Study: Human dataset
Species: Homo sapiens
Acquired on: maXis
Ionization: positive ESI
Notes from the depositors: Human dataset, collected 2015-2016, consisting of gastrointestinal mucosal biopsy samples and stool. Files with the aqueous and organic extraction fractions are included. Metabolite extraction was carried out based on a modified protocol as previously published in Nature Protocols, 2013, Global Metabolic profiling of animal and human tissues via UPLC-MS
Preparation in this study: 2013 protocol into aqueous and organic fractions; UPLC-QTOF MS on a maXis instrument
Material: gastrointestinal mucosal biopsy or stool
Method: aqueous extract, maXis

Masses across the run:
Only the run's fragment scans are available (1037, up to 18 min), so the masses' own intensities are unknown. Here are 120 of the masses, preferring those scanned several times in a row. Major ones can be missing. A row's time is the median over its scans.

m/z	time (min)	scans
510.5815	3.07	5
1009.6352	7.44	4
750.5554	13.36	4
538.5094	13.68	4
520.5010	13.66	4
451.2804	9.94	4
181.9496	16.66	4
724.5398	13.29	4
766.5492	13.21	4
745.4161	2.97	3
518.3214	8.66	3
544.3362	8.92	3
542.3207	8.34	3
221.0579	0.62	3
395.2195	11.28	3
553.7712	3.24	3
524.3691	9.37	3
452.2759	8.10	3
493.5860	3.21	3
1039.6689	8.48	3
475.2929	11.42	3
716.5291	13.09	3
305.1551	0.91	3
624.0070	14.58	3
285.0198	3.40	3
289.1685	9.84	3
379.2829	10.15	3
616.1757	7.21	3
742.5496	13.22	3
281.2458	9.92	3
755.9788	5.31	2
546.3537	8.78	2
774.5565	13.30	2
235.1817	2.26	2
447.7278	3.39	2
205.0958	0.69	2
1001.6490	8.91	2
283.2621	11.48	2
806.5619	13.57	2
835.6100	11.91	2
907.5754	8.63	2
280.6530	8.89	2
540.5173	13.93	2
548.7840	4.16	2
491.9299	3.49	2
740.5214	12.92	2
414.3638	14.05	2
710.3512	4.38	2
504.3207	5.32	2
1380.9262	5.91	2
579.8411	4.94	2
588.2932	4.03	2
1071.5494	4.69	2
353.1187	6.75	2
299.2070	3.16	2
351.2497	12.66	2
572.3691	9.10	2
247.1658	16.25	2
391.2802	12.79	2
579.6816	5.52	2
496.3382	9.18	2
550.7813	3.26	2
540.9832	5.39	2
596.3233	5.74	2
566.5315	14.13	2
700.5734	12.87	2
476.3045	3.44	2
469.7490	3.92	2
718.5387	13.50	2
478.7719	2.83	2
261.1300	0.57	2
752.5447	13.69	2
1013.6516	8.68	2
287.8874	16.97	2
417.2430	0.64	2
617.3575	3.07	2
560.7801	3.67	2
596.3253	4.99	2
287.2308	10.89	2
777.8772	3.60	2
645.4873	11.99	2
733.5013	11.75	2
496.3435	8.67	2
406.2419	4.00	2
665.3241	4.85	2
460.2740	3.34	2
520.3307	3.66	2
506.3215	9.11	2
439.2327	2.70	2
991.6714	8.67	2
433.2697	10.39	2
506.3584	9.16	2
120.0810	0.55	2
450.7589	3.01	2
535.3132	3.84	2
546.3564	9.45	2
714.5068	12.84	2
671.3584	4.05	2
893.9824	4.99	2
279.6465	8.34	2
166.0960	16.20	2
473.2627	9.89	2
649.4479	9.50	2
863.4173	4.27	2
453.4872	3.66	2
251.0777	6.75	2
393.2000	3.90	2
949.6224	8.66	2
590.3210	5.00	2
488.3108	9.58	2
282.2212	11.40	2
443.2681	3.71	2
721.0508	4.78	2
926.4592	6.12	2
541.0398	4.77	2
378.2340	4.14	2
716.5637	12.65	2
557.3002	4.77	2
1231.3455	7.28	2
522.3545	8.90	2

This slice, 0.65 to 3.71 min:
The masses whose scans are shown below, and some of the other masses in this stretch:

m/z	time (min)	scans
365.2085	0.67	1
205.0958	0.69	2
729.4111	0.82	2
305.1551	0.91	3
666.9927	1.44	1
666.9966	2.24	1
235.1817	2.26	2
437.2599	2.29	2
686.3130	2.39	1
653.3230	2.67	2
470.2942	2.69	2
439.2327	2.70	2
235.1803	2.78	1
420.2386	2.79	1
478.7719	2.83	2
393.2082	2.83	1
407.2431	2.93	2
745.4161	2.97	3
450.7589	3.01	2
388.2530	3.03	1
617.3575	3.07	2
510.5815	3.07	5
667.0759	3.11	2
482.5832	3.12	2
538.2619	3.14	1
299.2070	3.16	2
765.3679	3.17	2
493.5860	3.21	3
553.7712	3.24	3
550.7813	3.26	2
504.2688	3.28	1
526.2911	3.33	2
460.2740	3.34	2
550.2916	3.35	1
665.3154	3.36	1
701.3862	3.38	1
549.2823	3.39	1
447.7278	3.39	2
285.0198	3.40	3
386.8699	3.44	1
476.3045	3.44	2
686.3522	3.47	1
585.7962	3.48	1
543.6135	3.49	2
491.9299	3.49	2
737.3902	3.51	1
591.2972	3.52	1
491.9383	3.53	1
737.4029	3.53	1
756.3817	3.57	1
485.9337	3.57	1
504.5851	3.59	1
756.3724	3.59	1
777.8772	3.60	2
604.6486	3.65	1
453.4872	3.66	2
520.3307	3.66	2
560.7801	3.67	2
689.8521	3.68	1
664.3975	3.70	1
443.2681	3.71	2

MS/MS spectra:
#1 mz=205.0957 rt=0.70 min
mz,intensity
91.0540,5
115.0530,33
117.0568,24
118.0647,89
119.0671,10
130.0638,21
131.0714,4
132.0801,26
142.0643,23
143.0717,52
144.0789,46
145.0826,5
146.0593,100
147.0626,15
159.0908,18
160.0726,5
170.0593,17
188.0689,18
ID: [M+H]+ of Tryptophan (C11H12N2O2); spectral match. NC(Cc1c[nH]c2ccccc12)C(=O)O.
Annotated peaks: 91.0540 C7H7+; 115.0530 C9H7+ loss of C2H6N2O2; 117.0568 C8H7N+•; 118.0647 C8H8N+ (piece *c1c[nH]c2ccccc12); 130.0638 C9H8N+ indolylmethyl (quinolinium); 132.0801 C9H10N+ (piece *Cc1c[nH]c2ccccc12); 142.0643 C10H8N+ loss of CH5NO2; 143.0717 C10H9N+•; 146.0593 C9H8NO+ loss of C2H5NO; 159.0908 C10H11N2+ tryptophan immonium; 170.0593 C11H8NO+ loss of H2O + NH3; 188.0689 C11H10NO2+ loss of NH3

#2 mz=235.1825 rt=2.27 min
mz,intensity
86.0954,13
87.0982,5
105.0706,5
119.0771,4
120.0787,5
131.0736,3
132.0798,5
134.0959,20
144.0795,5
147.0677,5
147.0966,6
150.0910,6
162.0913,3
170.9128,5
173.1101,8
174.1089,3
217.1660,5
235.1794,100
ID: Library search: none. No confident formula. By mass alone: 105.0706 C8H9+, 86.0954 C5H12N+. Commonly read as 86.0954 (leucine or isoleucine immonium), though other structures fit.

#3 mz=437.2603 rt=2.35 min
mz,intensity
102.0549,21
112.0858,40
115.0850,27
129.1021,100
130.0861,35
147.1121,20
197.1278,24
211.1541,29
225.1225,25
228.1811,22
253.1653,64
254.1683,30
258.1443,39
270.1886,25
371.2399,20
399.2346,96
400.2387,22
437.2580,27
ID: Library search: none. No confident formula. By mass alone: 115.0850 C5H11N2O+, 102.0549 C4H8NO2+.

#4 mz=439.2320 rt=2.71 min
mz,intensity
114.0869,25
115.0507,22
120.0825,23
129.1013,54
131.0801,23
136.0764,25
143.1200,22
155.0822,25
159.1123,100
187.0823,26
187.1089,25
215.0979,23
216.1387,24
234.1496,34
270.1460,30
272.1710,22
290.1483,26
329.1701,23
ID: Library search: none. No confident formula. By mass alone: 131.0801 C5H11N2O2+.

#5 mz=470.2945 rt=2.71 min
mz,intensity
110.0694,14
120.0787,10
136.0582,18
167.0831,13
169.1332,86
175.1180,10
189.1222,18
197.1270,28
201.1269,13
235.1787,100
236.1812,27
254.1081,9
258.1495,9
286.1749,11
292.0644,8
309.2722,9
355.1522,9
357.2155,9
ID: C22H40N5O6+; most likely C22H39N5O6 as [M+H]+. No structure assigned. This scan alone may not settle the call.
Ranked candidates for C22H39N5O6 [M+H]+: CC(C)CC(N)C(=O)NC(C)C(=O)N1CCCC1C(=O)NC(C(=O)NC(C)C(=O)O)C(C)C (in silico), p=0.05; CCC(C)C(N)C(=O)NC(C)C(=O)N1CCCC1C(=O)NC(C(=O)NC(C)C(=O)O)C(C)C (in silico), p=0.05; other, p=0.90
Annotated peaks: 169.1332 C9H17N2O+; 175.1180 C6H15N4O2+; 189.1222 C8H17N2O3+; 197.1270 C10H17N2O2+; 201.1269 C14H17O+; 235.1787 C14H23N2O+; 254.1081 C6H16N5O6+; 258.1495 C16H20NO2+; 286.1749 C13H24N3O4+; 357.2155 C21H29N2O3+

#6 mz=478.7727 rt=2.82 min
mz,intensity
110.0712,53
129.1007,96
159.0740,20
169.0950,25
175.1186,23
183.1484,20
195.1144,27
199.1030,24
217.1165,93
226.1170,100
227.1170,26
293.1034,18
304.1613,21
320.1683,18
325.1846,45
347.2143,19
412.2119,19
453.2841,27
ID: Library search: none. No confident formula.

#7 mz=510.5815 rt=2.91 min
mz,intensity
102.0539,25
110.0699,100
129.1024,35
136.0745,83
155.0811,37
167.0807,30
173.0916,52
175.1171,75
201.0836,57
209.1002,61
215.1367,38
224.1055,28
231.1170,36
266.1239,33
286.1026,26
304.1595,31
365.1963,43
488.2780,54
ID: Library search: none. No confident formula. By mass alone: 102.0539 C4H8NO2+.

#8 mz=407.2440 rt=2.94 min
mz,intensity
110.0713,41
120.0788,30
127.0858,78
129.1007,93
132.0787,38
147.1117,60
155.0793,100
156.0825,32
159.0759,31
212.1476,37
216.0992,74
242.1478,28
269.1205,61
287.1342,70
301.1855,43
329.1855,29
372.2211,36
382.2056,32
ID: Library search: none. No confident formula. By mass alone: 147.1117 C6H15N2O2+.

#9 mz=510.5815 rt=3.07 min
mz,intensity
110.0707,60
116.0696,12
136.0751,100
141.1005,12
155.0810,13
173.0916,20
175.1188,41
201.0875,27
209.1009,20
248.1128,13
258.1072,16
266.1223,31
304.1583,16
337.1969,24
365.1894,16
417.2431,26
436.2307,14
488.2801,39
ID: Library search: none. No confident formula. By mass alone: 116.0696 C5H10NO2+.

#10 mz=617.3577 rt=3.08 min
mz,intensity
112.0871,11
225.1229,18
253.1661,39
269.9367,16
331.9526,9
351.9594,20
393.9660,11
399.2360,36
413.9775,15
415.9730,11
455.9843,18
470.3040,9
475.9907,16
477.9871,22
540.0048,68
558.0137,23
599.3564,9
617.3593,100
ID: C26H49N8O9+; most likely C26H48N8O9 as [M+H]+. No structure assigned. Much of the strong signal is not assigned to this ion.

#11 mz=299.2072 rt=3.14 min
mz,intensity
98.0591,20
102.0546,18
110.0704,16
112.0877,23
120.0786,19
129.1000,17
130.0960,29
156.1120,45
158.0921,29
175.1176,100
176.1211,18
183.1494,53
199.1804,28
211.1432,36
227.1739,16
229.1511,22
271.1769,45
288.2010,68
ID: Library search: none. No confident formula. Losses from the precursor: C2H4 to 271.1769. By mass alone: 130.0960 C5H12N3O+, 102.0546 C4H8NO2+.

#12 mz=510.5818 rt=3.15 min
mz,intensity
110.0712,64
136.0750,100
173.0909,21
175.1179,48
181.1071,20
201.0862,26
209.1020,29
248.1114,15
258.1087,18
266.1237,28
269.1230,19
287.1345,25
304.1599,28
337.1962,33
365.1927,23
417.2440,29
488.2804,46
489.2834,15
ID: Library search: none. No confident formula.

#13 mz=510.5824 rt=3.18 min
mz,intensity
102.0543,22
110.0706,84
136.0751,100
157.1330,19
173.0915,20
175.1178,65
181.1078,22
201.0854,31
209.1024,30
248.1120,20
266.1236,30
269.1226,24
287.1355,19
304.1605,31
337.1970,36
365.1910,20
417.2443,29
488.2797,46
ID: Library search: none. No confident formula. By mass alone: 102.0543 C4H8NO2+.

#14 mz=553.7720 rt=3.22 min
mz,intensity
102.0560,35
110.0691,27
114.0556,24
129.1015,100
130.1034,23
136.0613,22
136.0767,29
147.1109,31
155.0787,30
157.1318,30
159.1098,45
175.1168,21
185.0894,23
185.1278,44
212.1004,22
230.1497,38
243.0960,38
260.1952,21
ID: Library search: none. No confident formula. By mass alone: 114.0556 C5H8NO2+.

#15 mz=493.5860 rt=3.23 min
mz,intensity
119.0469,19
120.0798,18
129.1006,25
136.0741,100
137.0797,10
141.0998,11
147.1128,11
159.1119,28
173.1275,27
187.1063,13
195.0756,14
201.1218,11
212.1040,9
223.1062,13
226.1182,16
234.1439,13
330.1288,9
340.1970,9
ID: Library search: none. No confident formula.

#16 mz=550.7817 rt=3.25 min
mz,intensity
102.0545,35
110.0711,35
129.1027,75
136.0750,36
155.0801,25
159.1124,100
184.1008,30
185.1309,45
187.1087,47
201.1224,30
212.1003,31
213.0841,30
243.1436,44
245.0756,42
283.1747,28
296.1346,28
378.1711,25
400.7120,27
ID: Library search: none. No confident formula. By mass alone: 102.0545 C4H8NO2+.

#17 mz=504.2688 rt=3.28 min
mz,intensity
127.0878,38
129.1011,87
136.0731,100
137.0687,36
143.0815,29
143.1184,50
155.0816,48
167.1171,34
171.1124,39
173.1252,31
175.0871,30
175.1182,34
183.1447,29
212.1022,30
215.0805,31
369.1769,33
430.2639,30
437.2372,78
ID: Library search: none. Ranked ion formulas (unconfirmed): C26H38N3O7+ 0.14. By mass alone: 143.1184 C7H15N2O+.

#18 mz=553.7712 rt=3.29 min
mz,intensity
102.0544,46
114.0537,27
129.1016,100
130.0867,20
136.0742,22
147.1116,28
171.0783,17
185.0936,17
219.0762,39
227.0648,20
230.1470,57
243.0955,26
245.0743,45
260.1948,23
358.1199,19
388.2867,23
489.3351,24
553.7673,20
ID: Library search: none. No confident formula. By mass alone: 147.1116 C6H15N2O2+, 130.0867 C6H12NO2+, 102.0544 C4H8NO2+.

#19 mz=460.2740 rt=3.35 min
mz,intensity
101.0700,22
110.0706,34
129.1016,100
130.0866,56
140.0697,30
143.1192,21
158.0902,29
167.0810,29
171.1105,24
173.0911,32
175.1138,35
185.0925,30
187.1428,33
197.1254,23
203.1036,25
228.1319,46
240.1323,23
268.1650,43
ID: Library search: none. No confident formula. By mass alone: 130.0866 C6H12NO2+, 101.0700 C4H9N2O+.

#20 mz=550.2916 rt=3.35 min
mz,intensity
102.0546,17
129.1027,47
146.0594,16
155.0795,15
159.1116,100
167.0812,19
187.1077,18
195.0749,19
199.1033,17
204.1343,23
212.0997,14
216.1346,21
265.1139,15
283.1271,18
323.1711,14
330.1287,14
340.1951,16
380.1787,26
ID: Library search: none. No confident formula. By mass alone: 102.0546 C4H8NO2+.

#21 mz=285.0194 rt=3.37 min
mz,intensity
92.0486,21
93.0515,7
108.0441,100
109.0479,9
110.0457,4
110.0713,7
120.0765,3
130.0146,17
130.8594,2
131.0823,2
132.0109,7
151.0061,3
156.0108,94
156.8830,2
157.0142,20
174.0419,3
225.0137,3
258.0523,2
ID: Level 3: C10H9ClN4O2S | [M+H]+ | Sulfachloropyridazine or isomer | Nc1ccc(S(=O)(=O)Nc2ccc(Cl)nn2)cc1 Could also be Sulfaclozine (Nc1ccc(S(=O)(=O)Nc2cncc(Cl)n2)cc1).
Annotated peaks: 92.0486 C6H6N+; 108.0441 C6H6NO+; 156.0108 C6H6NO2S+

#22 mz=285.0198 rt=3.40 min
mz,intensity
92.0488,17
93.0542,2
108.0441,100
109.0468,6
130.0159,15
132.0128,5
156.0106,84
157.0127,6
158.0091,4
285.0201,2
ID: Likely Sulfachloropyridazine, Nc1ccc(S(=O)(=O)Nc2ccc(Cl)nn2)cc1 (C10H9ClN4O2S, [M+H]+).
Ranked candidates for C10H9ClN4O2S [M+H]+: Sulfachloropyridazine, Nc1ccc(S(=O)(=O)Nc2ccc(Cl)nn2)cc1, p=0.78; Sulfaclozine, Nc1ccc(S(=O)(=O)Nc2cncc(Cl)n2)cc1, p=0.04; other, p=0.18
Annotated peaks: 92.0488 C6H6N+ (piece *c1ccc(N)cc1); 108.0441 C6H6NO+; 130.0159 C4H5ClN3+ (piece *Nc1ccc(Cl)nn1); 156.0106 C6H6NO2S+ (piece *S(=O)(=O)c1ccc(N)cc1); 285.0201 precursor

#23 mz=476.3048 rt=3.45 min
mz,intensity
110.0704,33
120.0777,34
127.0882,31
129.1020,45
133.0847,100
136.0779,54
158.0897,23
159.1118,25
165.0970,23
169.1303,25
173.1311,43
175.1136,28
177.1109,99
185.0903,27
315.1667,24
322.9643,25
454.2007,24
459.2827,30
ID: Best ion formula, uncertain: C20H46NO11+. This scan alone may not settle the call. Much of the strong signal is not assigned to this ion.

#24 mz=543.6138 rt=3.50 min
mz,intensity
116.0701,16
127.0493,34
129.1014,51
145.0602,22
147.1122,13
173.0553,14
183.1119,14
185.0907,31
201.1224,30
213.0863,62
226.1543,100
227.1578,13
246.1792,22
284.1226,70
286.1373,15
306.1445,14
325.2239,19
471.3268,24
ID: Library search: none. No confident formula. By mass alone: 127.0493 C5H7N2O2+, 116.0701 C5H10NO2+.

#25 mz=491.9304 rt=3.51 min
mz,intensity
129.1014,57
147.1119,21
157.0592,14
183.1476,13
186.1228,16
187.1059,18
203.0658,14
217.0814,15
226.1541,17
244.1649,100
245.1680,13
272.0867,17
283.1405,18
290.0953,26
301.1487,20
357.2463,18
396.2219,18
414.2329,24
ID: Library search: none. No confident formula. By mass alone: 147.1119 C6H15N2O2+.

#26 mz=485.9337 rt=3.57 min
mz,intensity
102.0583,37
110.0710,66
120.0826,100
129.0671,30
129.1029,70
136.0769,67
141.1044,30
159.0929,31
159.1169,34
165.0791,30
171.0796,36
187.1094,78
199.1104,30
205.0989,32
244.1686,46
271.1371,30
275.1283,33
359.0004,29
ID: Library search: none. No confident formula. By mass alone: 159.1169 C12H15+.

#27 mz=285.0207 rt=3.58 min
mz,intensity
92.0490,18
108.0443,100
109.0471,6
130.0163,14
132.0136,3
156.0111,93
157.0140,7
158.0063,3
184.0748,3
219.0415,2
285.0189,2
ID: Likely Sulfachloropyridazine, Nc1ccc(S(=O)(=O)Nc2ccc(Cl)nn2)cc1 (C10H9ClN4O2S, [M+H]+). Likely class: Benzene and substituted derivatives.
Ranked candidates for C10H9ClN4O2S [M+H]+: Sulfachloropyridazine, Nc1ccc(S(=O)(=O)Nc2ccc(Cl)nn2)cc1, p=0.78; Sulfaclozine, Nc1ccc(S(=O)(=O)Nc2cncc(Cl)n2)cc1, p=0.04; other, p=0.18
Annotated peaks: 92.0490 C6H6N+ (piece *c1ccc(N)cc1); 108.0443 C6H6NO+; 130.0163 C4H5ClN3+ (piece *Nc1ccc(Cl)nn1); 156.0111 C6H6NO2S+ (piece *S(=O)(=O)c1ccc(N)cc1); 285.0189 precursor

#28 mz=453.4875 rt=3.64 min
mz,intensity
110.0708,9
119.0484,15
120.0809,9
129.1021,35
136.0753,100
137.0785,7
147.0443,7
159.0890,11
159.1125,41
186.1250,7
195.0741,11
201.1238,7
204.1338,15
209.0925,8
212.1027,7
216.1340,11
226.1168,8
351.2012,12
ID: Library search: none. No confident formula.

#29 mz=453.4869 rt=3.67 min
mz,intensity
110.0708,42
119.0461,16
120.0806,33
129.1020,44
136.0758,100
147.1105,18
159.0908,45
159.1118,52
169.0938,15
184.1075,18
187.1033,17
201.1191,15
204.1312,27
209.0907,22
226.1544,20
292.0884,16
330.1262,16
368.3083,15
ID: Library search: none. No confident formula. By mass alone: 159.0908 C10H11N2+, 136.0758 C8H10NO+. Commonly read as 159.0908 (tryptophan immonium), 136.0758 (tyrosine immonium), though other structures fit.

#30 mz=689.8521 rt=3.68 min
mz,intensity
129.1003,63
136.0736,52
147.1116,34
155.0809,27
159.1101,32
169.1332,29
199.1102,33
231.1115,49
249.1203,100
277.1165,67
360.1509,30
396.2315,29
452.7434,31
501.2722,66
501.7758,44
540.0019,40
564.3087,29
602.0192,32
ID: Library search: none. No confident formula. By mass alone: 147.1116 C6H15N2O2+.

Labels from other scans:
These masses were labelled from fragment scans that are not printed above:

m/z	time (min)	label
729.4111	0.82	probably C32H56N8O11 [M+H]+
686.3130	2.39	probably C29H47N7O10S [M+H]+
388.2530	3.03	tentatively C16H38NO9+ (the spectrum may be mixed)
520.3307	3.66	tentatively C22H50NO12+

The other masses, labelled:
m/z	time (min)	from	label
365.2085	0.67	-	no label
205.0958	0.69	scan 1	putatively Tryptophan, C11H12N2O2 [M+H]+
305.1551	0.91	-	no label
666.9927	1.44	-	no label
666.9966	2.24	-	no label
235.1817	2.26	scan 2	no label
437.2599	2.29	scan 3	no label
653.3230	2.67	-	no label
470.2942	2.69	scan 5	probably C22H39N5O6 [M+H]+
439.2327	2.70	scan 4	no label
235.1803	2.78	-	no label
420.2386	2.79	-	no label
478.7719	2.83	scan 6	no label
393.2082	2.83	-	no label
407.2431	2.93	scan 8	no label
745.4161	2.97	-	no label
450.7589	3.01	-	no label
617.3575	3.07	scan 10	probably C26H48N8O9 [M+H]+ (the spectrum may be mixed)
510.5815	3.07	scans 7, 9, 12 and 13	no label
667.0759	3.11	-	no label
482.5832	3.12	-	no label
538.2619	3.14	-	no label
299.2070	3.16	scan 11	no label
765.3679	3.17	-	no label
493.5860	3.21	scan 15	no label
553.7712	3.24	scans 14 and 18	no label
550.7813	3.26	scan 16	no label
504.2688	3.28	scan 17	no label
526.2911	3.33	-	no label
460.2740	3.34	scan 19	no label
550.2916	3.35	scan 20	no label
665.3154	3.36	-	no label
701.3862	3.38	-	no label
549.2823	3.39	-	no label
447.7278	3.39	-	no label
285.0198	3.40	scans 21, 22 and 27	likely Sulfachloropyridazine, C10H9ClN4O2S [M+H]+, often an added standard
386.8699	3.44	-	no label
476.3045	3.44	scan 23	tentatively C20H46NO11+ (the spectrum may be mixed)
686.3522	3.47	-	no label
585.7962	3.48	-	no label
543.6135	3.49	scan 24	no label
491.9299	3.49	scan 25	no label
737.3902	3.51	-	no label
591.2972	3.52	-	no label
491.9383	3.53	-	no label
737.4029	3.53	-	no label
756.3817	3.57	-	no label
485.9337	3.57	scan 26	no label
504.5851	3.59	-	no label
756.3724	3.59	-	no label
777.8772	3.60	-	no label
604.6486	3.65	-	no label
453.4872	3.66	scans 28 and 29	no label
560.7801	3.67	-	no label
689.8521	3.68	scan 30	no label
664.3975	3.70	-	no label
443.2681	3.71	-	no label